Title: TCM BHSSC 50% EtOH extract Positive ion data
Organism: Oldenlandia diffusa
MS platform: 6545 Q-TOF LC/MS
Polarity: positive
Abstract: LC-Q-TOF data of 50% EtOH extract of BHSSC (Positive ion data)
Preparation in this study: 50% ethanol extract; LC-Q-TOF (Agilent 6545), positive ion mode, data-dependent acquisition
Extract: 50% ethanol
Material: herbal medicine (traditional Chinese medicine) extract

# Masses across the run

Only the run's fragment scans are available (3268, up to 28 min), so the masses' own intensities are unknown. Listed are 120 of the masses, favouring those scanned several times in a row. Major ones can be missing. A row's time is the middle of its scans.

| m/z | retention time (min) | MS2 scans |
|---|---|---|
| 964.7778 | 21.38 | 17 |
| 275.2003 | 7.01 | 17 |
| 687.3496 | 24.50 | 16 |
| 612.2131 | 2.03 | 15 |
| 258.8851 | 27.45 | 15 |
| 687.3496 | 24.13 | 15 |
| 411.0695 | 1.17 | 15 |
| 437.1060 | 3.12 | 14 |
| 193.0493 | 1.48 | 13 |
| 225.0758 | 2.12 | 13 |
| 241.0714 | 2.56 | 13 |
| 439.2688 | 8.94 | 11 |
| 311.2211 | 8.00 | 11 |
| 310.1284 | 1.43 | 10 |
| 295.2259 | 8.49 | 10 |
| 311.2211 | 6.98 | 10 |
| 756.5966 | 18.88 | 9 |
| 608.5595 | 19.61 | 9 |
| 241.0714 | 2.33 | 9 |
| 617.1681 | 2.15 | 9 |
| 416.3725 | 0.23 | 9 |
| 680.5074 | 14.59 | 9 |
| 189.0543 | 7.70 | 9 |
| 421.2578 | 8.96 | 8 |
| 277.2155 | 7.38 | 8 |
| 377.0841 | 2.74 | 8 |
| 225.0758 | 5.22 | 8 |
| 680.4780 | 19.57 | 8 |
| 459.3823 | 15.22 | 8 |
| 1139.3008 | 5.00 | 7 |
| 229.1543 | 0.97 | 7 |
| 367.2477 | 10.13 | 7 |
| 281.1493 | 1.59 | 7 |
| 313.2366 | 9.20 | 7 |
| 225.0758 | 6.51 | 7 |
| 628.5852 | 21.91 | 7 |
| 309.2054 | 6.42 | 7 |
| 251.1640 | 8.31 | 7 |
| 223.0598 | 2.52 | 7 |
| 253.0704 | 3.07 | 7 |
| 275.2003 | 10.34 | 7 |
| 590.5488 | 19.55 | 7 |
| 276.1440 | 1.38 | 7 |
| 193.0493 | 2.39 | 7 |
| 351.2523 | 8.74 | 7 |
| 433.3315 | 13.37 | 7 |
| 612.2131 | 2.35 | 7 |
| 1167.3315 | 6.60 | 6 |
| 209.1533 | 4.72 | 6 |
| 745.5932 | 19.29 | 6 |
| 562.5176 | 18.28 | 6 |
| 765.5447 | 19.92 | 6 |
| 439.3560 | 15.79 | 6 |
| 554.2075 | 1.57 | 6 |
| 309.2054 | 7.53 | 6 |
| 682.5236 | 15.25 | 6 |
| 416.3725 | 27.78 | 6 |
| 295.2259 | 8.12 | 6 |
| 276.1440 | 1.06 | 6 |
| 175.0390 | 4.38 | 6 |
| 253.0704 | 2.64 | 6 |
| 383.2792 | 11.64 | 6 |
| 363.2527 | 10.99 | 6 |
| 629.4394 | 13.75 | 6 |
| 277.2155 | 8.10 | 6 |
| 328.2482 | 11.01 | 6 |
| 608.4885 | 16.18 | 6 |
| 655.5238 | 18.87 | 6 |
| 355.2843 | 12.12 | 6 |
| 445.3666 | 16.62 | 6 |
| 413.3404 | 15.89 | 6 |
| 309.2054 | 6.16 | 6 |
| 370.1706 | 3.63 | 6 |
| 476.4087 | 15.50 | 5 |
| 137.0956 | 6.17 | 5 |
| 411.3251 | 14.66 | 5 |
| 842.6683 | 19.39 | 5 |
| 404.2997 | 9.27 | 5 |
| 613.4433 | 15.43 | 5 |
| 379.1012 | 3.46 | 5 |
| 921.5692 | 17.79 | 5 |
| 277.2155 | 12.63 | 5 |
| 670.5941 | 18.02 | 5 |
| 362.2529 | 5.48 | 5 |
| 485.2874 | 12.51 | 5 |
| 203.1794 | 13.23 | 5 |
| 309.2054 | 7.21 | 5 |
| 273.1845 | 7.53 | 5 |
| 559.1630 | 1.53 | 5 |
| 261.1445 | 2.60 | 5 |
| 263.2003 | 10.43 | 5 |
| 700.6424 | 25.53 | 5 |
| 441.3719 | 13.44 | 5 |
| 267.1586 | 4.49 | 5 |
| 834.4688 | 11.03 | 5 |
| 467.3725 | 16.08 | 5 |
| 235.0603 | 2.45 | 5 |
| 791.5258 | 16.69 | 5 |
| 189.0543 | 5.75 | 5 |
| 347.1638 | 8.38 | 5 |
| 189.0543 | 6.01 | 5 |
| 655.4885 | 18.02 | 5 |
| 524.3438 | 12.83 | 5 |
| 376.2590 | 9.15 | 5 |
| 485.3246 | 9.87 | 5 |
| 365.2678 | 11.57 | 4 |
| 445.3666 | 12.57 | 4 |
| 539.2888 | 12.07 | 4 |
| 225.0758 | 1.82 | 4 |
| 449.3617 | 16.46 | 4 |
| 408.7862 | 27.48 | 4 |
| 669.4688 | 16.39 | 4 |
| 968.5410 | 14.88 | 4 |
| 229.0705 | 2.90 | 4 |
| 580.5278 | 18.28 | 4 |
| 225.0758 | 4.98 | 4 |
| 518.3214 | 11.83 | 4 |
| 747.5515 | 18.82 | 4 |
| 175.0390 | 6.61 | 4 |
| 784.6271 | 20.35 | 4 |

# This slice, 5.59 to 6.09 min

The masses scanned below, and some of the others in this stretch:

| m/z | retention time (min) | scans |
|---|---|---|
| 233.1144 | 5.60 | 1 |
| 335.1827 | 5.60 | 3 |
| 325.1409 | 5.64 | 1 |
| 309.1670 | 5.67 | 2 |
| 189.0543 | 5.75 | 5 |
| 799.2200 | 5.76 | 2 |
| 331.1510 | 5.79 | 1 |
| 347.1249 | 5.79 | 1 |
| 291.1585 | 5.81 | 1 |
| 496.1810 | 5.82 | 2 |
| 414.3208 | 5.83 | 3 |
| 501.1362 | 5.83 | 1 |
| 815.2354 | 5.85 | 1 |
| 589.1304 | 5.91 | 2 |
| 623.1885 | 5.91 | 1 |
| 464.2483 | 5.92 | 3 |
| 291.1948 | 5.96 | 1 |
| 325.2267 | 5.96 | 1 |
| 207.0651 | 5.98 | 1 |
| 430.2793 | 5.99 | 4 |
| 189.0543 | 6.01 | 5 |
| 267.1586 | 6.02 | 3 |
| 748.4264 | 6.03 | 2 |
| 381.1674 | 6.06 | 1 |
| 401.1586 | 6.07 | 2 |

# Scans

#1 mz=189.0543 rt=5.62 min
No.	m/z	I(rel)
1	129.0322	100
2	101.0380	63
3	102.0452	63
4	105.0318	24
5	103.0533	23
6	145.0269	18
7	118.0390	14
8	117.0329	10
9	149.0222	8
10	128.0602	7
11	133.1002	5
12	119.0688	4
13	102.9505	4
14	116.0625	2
The ion is C11H9O3+.
Assigned peaks:
- m/z 101.0380 C8H5+ (loss of C3H4O3)
- m/z 102.0452 C8H6+•
- m/z 103.0533 C8H7+ (loss of C3H2O3)
- m/z 117.0329 C8H5O+ (loss of C3H4O2)
- m/z 129.0322 C9H5O+ (loss of C2H4O2)
- m/z 145.0269 C9H5O2+ (loss of C2H4O)
- m/z 149.0222 C8H5O3+ (loss of C3H4)

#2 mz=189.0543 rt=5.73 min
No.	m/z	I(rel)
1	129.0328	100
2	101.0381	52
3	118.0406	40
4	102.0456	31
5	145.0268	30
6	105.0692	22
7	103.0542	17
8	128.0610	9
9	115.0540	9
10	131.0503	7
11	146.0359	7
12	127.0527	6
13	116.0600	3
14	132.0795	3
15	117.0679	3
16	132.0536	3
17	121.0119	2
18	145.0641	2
The ion is C11H9O3+.
Assigned peaks:
- m/z 101.0381 C8H5+ (loss of C3H4O3)
- m/z 102.0456 C8H6+•
- m/z 103.0542 C8H7+ (loss of C3H2O3)
- m/z 105.0692 C8H9+ (loss of C3O3)
- m/z 115.0540 C9H7+ (loss of C2H2O3)
- m/z 118.0406 C8H6O+•
- m/z 127.0527 C10H7+ (loss of CH2O3)
- m/z 129.0328 C9H5O+ (loss of C2H4O2)
- m/z 145.0268 C9H5O2+ (loss of C2H4O)

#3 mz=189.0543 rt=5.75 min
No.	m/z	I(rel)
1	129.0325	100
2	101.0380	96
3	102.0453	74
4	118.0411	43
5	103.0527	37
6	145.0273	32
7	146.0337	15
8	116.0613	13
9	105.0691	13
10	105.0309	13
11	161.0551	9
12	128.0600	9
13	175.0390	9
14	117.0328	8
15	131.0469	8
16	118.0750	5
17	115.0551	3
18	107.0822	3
The ion is C11H9O3+.
Assigned peaks:
- m/z 101.0380 C8H5+ (loss of C3H4O3)
- m/z 102.0453 C8H6+•
- m/z 105.0691 C8H9+ (loss of C3O3)
- m/z 116.0613 C9H8+•
- m/z 117.0328 C8H5O+ (loss of C3H4O2)
- m/z 118.0411 C8H6O+•
- m/z 129.0325 C9H5O+ (loss of C2H4O2)
- m/z 145.0273 C9H5O2+ (loss of C2H4O)
- m/z 175.0390 C10H7O3+ (loss of CH2)

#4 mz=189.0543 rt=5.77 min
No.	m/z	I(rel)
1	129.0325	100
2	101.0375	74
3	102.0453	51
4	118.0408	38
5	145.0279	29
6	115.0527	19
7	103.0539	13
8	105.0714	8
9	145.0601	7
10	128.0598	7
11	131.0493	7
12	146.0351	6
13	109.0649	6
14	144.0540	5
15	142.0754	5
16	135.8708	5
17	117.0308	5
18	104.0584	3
The ion is C11H9O3+.
Assigned peaks:
- m/z 101.0375 C8H5+ (loss of C3H4O3)
- m/z 102.0453 C8H6+•
- m/z 103.0539 C8H7+ (loss of C3H2O3)
- m/z 115.0527 C9H7+ (loss of C2H2O3)
- m/z 118.0408 C8H6O+•
- m/z 129.0325 C9H5O+ (loss of C2H4O2)
- m/z 131.0493 C9H7O+ (loss of C2H2O2)
- m/z 145.0279 C9H5O2+ (loss of C2H4O)

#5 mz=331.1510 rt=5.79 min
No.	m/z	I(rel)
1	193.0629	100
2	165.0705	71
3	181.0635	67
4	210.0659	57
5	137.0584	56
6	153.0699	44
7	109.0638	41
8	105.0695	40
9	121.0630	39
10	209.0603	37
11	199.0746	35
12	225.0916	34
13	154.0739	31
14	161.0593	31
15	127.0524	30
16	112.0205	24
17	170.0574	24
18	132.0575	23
Ion formula probably C17H24NaO5+.

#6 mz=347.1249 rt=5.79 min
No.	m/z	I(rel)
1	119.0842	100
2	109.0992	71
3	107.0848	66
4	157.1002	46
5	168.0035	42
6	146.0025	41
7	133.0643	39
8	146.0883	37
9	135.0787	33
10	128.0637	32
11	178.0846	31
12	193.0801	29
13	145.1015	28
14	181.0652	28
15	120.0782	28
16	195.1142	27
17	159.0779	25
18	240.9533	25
Fragments with one fitting formula: 157.1002 C12H13+, 107.0848 C8H11+. No formula scored well. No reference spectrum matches.

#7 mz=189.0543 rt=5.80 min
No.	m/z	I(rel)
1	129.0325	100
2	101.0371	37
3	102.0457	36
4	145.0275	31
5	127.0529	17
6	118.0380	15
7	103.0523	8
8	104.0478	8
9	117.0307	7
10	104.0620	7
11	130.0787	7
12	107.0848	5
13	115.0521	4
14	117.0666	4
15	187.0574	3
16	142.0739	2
Ion formula probably C11H9O3+. This spectrum alone may not be enough to confirm it.
Assigned peaks:
- m/z 101.0371 C8H5+ (loss of C3H4O3)
- m/z 102.0457 C8H6+•
- m/z 127.0529 C10H7+ (loss of CH2O3)
- m/z 129.0325 C9H5O+ (loss of C2H4O2)
- m/z 145.0275 C9H5O2+ (loss of C2H4O)

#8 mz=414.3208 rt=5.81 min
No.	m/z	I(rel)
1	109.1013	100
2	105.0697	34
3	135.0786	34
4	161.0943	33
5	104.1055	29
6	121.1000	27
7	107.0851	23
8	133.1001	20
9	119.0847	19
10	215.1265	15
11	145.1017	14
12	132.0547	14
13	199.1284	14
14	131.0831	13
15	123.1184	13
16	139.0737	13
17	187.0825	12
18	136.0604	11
Ion formula probably C23H44NO5+.
Assigned peaks:
- m/z 104.1055 C5H14NO+
- m/z 105.0697 C8H9+
- m/z 107.0851 C8H11+
- m/z 109.1013 C8H13+
- m/z 119.0847 C9H11+
- m/z 136.0604 C4H10NO4+
- m/z 139.0737 C8H11O2+
- m/z 161.0943 C11H13O+
- m/z 215.1265 C11H19O4+ (loss of C12H25NO)

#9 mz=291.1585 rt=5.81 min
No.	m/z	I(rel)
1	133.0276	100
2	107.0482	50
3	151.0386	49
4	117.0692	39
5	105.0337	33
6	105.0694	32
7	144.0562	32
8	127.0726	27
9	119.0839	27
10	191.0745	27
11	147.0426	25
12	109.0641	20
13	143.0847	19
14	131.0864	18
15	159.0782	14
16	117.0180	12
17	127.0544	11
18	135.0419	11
Ion C17H23O4+, likely [M+H]+ of C17H22O4; structure open.
Assigned peaks:
- m/z 105.0337 C7H5O+ (loss of C10H18O3)
- m/z 105.0694 C8H9+ (loss of C9H14O4)
- m/z 107.0482 C7H7O+ (loss of C10H16O3)
- m/z 109.0641 C7H9O+ (loss of C10H14O3)
- m/z 117.0180 C4H5O4+ (loss of C13H18)
- m/z 117.0692 C9H9+ (loss of C8H14O4)
- m/z 127.0544 C10H7+ (loss of C7H16O4)
- m/z 133.0276 C8H5O2+ (loss of C9H18O2)
- m/z 143.0847 C11H11+ (loss of C6H12O4)
- m/z 144.0562 C10H8O+•
- m/z 147.0426 C9H7O2+ (loss of C8H16O2)
- m/z 151.0386 C8H7O3+ (loss of C9H16O)

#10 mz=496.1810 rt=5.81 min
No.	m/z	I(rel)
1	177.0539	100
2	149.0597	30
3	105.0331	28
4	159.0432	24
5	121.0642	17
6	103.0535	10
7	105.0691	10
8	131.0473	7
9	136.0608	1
Ion C23H30NO11+, likely [M+NH4]+ of C23H26O11; structure open.
Assigned peaks:
- m/z 103.0535 C8H7+
- m/z 105.0331 C7H5O+
- m/z 105.0691 C8H9+
- m/z 121.0642 C8H9O+
- m/z 149.0597 C9H9O2+
- m/z 159.0432 C10H7O2+
- m/z 177.0539 C10H9O3+

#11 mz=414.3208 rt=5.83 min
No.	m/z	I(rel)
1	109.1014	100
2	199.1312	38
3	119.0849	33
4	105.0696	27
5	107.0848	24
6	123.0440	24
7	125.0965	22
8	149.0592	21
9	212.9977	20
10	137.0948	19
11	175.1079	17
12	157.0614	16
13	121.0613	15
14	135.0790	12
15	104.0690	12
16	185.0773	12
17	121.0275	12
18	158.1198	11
Ion formula probably C23H44NO5+.
Assigned peaks:
- m/z 105.0696 C8H9+
- m/z 107.0848 C8H11+
- m/z 109.1014 C8H13+
- m/z 119.0849 C9H11+
- m/z 121.0275 C7H5O2+
- m/z 123.0440 C7H7O2+
- m/z 125.0965 C8H13O+
- m/z 135.0790 C9H11O+
- m/z 137.0948 C9H13O+
- m/z 149.0592 C9H9O2+
- m/z 199.1312 C11H19O3+

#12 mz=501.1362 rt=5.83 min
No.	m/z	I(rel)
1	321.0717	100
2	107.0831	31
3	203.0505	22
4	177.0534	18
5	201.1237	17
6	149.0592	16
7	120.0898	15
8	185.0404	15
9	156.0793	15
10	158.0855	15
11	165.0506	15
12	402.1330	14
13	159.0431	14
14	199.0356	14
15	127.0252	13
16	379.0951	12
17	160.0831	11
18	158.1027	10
Appears at about the same time as scan 10, and the two masses fit one molecule, C23H26O11, as [M+NH4]+ there and [M+Na]+ here. That would make the ion C23H26NaO11+.
Assigned peaks:
- m/z 149.0592 C9H9O2+
- m/z 159.0431 C10H7O2+
- m/z 165.0506 C7H10NaO3+
- m/z 177.0534 C10H9O3+
- m/z 185.0404 C6H10NaO5+
- m/z 199.0356 C10H8NaO3+
- m/z 201.1237 C12H18NaO+
- m/z 321.0717 C17H14NaO5+ (loss of C6H12O6)

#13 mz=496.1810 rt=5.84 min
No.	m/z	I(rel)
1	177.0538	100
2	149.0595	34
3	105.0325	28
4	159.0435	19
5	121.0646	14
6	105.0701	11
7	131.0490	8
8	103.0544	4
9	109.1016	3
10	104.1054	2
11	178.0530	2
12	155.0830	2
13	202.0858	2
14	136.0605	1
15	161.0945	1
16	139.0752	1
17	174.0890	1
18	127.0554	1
Ion C23H30NO11+, likely [M+NH4]+ of C23H26O11; structure open.
Assigned peaks:
- m/z 105.0325 C7H5O+
- m/z 105.0701 C8H9+
- m/z 121.0646 C8H9O+
- m/z 131.0490 C9H7O+
- m/z 149.0595 C9H9O2+
- m/z 159.0435 C10H7O2+
- m/z 177.0538 C10H9O3+

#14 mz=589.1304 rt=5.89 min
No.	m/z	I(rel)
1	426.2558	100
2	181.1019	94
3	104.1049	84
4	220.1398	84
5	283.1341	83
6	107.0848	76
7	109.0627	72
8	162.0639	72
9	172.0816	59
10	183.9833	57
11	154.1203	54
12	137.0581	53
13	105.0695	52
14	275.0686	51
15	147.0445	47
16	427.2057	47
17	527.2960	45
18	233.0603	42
Fragments with one fitting formula: 107.0848 C8H11+, 105.0695 C8H9+. No formula scored well. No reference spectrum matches.

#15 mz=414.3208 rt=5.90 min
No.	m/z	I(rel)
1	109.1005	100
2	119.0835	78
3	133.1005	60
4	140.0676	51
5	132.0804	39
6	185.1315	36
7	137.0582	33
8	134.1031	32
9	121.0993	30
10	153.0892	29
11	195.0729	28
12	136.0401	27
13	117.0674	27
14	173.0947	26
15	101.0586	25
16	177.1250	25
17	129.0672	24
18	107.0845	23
Ion formula probably C23H44NO5+.

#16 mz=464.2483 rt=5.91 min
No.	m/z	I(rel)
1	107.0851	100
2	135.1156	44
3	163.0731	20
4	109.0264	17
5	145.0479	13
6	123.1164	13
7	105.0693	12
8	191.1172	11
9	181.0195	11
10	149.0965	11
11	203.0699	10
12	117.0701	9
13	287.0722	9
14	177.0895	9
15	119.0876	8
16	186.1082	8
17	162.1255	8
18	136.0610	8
Ion formula probably C21H38NO10+.
Assigned peaks:
- m/z 105.0693 C8H9+
- m/z 107.0851 C8H11+
- m/z 117.0701 C9H9+
- m/z 123.1164 C9H15+
- m/z 135.1156 C10H15+
- m/z 145.0479 C6H9O4+
- m/z 177.0895 C11H13O2+
- m/z 203.0699 C12H11O3+

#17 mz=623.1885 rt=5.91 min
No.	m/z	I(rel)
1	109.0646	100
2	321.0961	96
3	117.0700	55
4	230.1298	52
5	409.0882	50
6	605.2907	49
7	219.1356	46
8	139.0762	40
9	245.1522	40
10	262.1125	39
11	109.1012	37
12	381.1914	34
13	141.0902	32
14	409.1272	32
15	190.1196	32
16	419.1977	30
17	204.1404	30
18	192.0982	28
Fragments with one fitting formula: 141.0902 C8H13O2+, 109.1012 C8H13+, 109.0646 C7H9O+. No formula scored well. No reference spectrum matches.

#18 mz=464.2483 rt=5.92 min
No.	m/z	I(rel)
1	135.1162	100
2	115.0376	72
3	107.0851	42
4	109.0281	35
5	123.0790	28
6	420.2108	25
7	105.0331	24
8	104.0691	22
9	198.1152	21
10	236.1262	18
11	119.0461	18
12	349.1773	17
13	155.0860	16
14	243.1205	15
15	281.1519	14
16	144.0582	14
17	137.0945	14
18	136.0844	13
Ion C21H38NO10+, likely [M+NH4]+ of C21H34O10; structure open.
Assigned peaks:
- m/z 105.0331 C7H5O+
- m/z 107.0851 C8H11+
- m/z 109.0281 C6H5O2+
- m/z 115.0376 C5H7O3+
- m/z 123.0790 C8H11O+
- m/z 135.1162 C10H15+
- m/z 137.0945 C9H13O+
- m/z 236.1262 C13H18NO3+

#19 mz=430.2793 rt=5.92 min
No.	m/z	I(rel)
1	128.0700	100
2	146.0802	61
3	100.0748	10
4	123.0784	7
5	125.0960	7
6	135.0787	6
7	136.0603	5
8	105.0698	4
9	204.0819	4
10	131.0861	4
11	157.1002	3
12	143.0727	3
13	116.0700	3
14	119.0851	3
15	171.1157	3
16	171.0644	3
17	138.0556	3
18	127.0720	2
Fragments with one fitting formula: 146.0802 C6H12NO3+, 128.0700 C6H10NO2+, 125.0960 C8H13O+, 100.0748 C5H10NO+. Tentative formulas, best first: C22H40NO7+, score 0.71. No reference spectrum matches.

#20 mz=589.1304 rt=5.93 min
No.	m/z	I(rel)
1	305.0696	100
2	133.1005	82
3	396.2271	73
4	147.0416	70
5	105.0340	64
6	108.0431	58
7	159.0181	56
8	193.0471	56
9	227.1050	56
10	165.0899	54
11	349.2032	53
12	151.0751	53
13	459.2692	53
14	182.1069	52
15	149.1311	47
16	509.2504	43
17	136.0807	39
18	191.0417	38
Fragments with one fitting formula: 151.0751 C9H11O2+, 149.1311 C11H17+. No formula scored well. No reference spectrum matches.

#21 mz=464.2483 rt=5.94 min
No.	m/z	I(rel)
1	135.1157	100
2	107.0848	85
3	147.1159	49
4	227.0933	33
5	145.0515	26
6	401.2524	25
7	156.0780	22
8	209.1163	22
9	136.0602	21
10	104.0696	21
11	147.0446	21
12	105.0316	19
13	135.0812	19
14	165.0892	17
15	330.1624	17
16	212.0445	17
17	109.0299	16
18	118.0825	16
Ion formula probably C21H38NO10+.
Assigned peaks:
- m/z 107.0848 C8H11+
- m/z 135.1157 C10H15+
- m/z 147.1159 C11H15+
- m/z 165.0892 C10H13O2+
- m/z 209.1163 C12H17O3+
- m/z 227.0933 C14H13NO2+•

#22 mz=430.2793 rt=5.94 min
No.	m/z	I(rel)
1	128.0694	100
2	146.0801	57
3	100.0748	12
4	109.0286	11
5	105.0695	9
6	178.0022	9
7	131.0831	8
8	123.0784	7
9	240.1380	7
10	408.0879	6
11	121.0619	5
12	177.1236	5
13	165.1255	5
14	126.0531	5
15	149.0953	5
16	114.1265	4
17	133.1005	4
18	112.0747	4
Fragments with one fitting formula: 146.0801 C6H12NO3+, 105.0695 C8H9+, 100.0748 C5H10NO+. No formula scored well. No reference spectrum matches.

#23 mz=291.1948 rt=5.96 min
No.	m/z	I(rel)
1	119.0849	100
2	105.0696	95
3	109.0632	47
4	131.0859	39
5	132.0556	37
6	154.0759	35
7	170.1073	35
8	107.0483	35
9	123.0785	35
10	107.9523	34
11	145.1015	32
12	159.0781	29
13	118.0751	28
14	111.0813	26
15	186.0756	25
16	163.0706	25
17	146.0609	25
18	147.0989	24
The ion is C18H27O3+.

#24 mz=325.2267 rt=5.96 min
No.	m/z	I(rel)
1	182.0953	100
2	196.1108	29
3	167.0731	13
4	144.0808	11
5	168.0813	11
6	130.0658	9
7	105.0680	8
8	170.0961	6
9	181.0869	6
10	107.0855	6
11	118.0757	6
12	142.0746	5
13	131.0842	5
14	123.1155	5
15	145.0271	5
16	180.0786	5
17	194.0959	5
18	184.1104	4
The ion is C21H29N2O+.
Assigned peaks:
- m/z 107.0855 C8H11+
- m/z 123.1155 C9H15+
- m/z 131.0842 C10H11+ (loss of C11H18N2O)
- m/z 144.0808 C10H10N+ (loss of C11H19NO)
- m/z 167.0731 C12H9N+•
- m/z 170.0961 C12H12N+ (loss of C9H17NO)
- m/z 182.0953 C13H12N+ (loss of C8H17NO)
- m/z 184.1104 C13H14N+ (loss of C8H15NO)
- m/z 194.0959 C14H12N+ (loss of C7H17NO)
- m/z 196.1108 C14H14N+ (loss of C7H15NO)

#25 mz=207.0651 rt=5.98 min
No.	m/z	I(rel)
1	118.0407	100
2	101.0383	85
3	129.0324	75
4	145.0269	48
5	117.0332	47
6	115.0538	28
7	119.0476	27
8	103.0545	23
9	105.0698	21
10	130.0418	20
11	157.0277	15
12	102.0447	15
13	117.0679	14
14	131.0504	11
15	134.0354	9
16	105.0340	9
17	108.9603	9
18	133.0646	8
Ion C11H11O4+, likely [M+H]+ of C11H10O4; structure open.
Assigned peaks:
- m/z 101.0383 C8H5+ (loss of C3H6O4)
- m/z 103.0545 C8H7+ (loss of C3H4O4)
- m/z 105.0698 C8H9+ (loss of C3H2O4)
- m/z 115.0538 C9H7+ (loss of C2H4O4)
- m/z 117.0332 C8H5O+ (loss of C3H6O3)
- m/z 118.0407 C8H6O+•
- m/z 119.0476 C8H7O+ (loss of C3H4O3)
- m/z 129.0324 C9H5O+ (loss of C2H6O3)
- m/z 133.0646 C9H9O+ (loss of C2H2O3)
- m/z 145.0269 C9H5O2+ (loss of C2H6O2)

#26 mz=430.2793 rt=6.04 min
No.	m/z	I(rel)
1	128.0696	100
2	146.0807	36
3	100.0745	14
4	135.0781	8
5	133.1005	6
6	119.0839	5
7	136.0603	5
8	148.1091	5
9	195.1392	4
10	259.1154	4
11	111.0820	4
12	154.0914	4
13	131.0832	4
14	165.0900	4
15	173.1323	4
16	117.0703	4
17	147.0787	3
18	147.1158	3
Fragments with one fitting formula: 146.0807 C6H12NO3+, 128.0696 C6H10NO2+. Tentative formulas, best first: C22H40NO7+, score 0.59. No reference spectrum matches.

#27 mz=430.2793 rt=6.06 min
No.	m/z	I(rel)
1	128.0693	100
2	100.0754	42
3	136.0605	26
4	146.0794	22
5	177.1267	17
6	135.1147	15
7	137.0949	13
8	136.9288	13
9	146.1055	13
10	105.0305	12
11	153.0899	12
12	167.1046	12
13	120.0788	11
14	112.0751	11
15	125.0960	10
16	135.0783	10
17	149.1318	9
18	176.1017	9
Fragments with one fitting formula: 149.1318 C11H17+, 125.0960 C8H13O+, 112.0751 C6H10NO+, 100.0754 C5H10NO+. No formula scored well. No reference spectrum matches.

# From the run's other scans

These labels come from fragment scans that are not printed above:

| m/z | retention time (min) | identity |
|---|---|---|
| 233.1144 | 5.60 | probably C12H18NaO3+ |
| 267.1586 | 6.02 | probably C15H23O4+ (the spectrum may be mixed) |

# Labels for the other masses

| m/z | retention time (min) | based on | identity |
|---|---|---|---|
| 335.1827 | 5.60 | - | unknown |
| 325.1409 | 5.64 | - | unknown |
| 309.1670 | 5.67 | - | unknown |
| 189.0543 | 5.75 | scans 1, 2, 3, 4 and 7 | C11H9O3+ |
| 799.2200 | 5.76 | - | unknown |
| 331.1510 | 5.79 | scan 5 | tentatively C17H24NaO5+ |
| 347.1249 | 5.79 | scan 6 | unknown |
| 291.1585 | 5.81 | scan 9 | probably C17H22O4 [M+H]+ |
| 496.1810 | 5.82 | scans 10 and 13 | probably C23H26O11 [M+NH4]+ |
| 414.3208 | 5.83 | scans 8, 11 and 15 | tentatively C23H44NO5+ |
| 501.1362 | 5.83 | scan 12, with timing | probably [M+Na]+ of the molecule that gives 496.1810 (C23H26O11) |
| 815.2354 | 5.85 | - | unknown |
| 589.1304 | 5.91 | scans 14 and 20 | unknown |
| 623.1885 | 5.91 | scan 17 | unknown |
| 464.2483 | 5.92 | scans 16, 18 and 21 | probably C21H34O10 [M+NH4]+ |
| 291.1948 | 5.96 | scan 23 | probably C18H27O3+ |
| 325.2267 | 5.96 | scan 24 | C21H29N2O+ |
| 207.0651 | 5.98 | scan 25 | probably C11H10O4 [M+H]+ |
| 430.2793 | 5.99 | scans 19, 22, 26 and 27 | unknown |
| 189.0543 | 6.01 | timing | probably [M+H-H2O]+ of the molecule that gives 207.0651 (C11H10O4) |
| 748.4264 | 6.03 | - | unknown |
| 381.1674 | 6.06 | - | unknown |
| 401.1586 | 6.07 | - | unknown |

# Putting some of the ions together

- At 5.82 min, 2 masses probably come from one molecule, C23H26O11: 496.1810 [M+NH4]+ and 501.1362 [M+Na]+.
- At 5.98 min, 2 masses probably come from one molecule, C11H10O4: 207.0651 [M+H]+ and 189.0543 [M+H-H2O]+.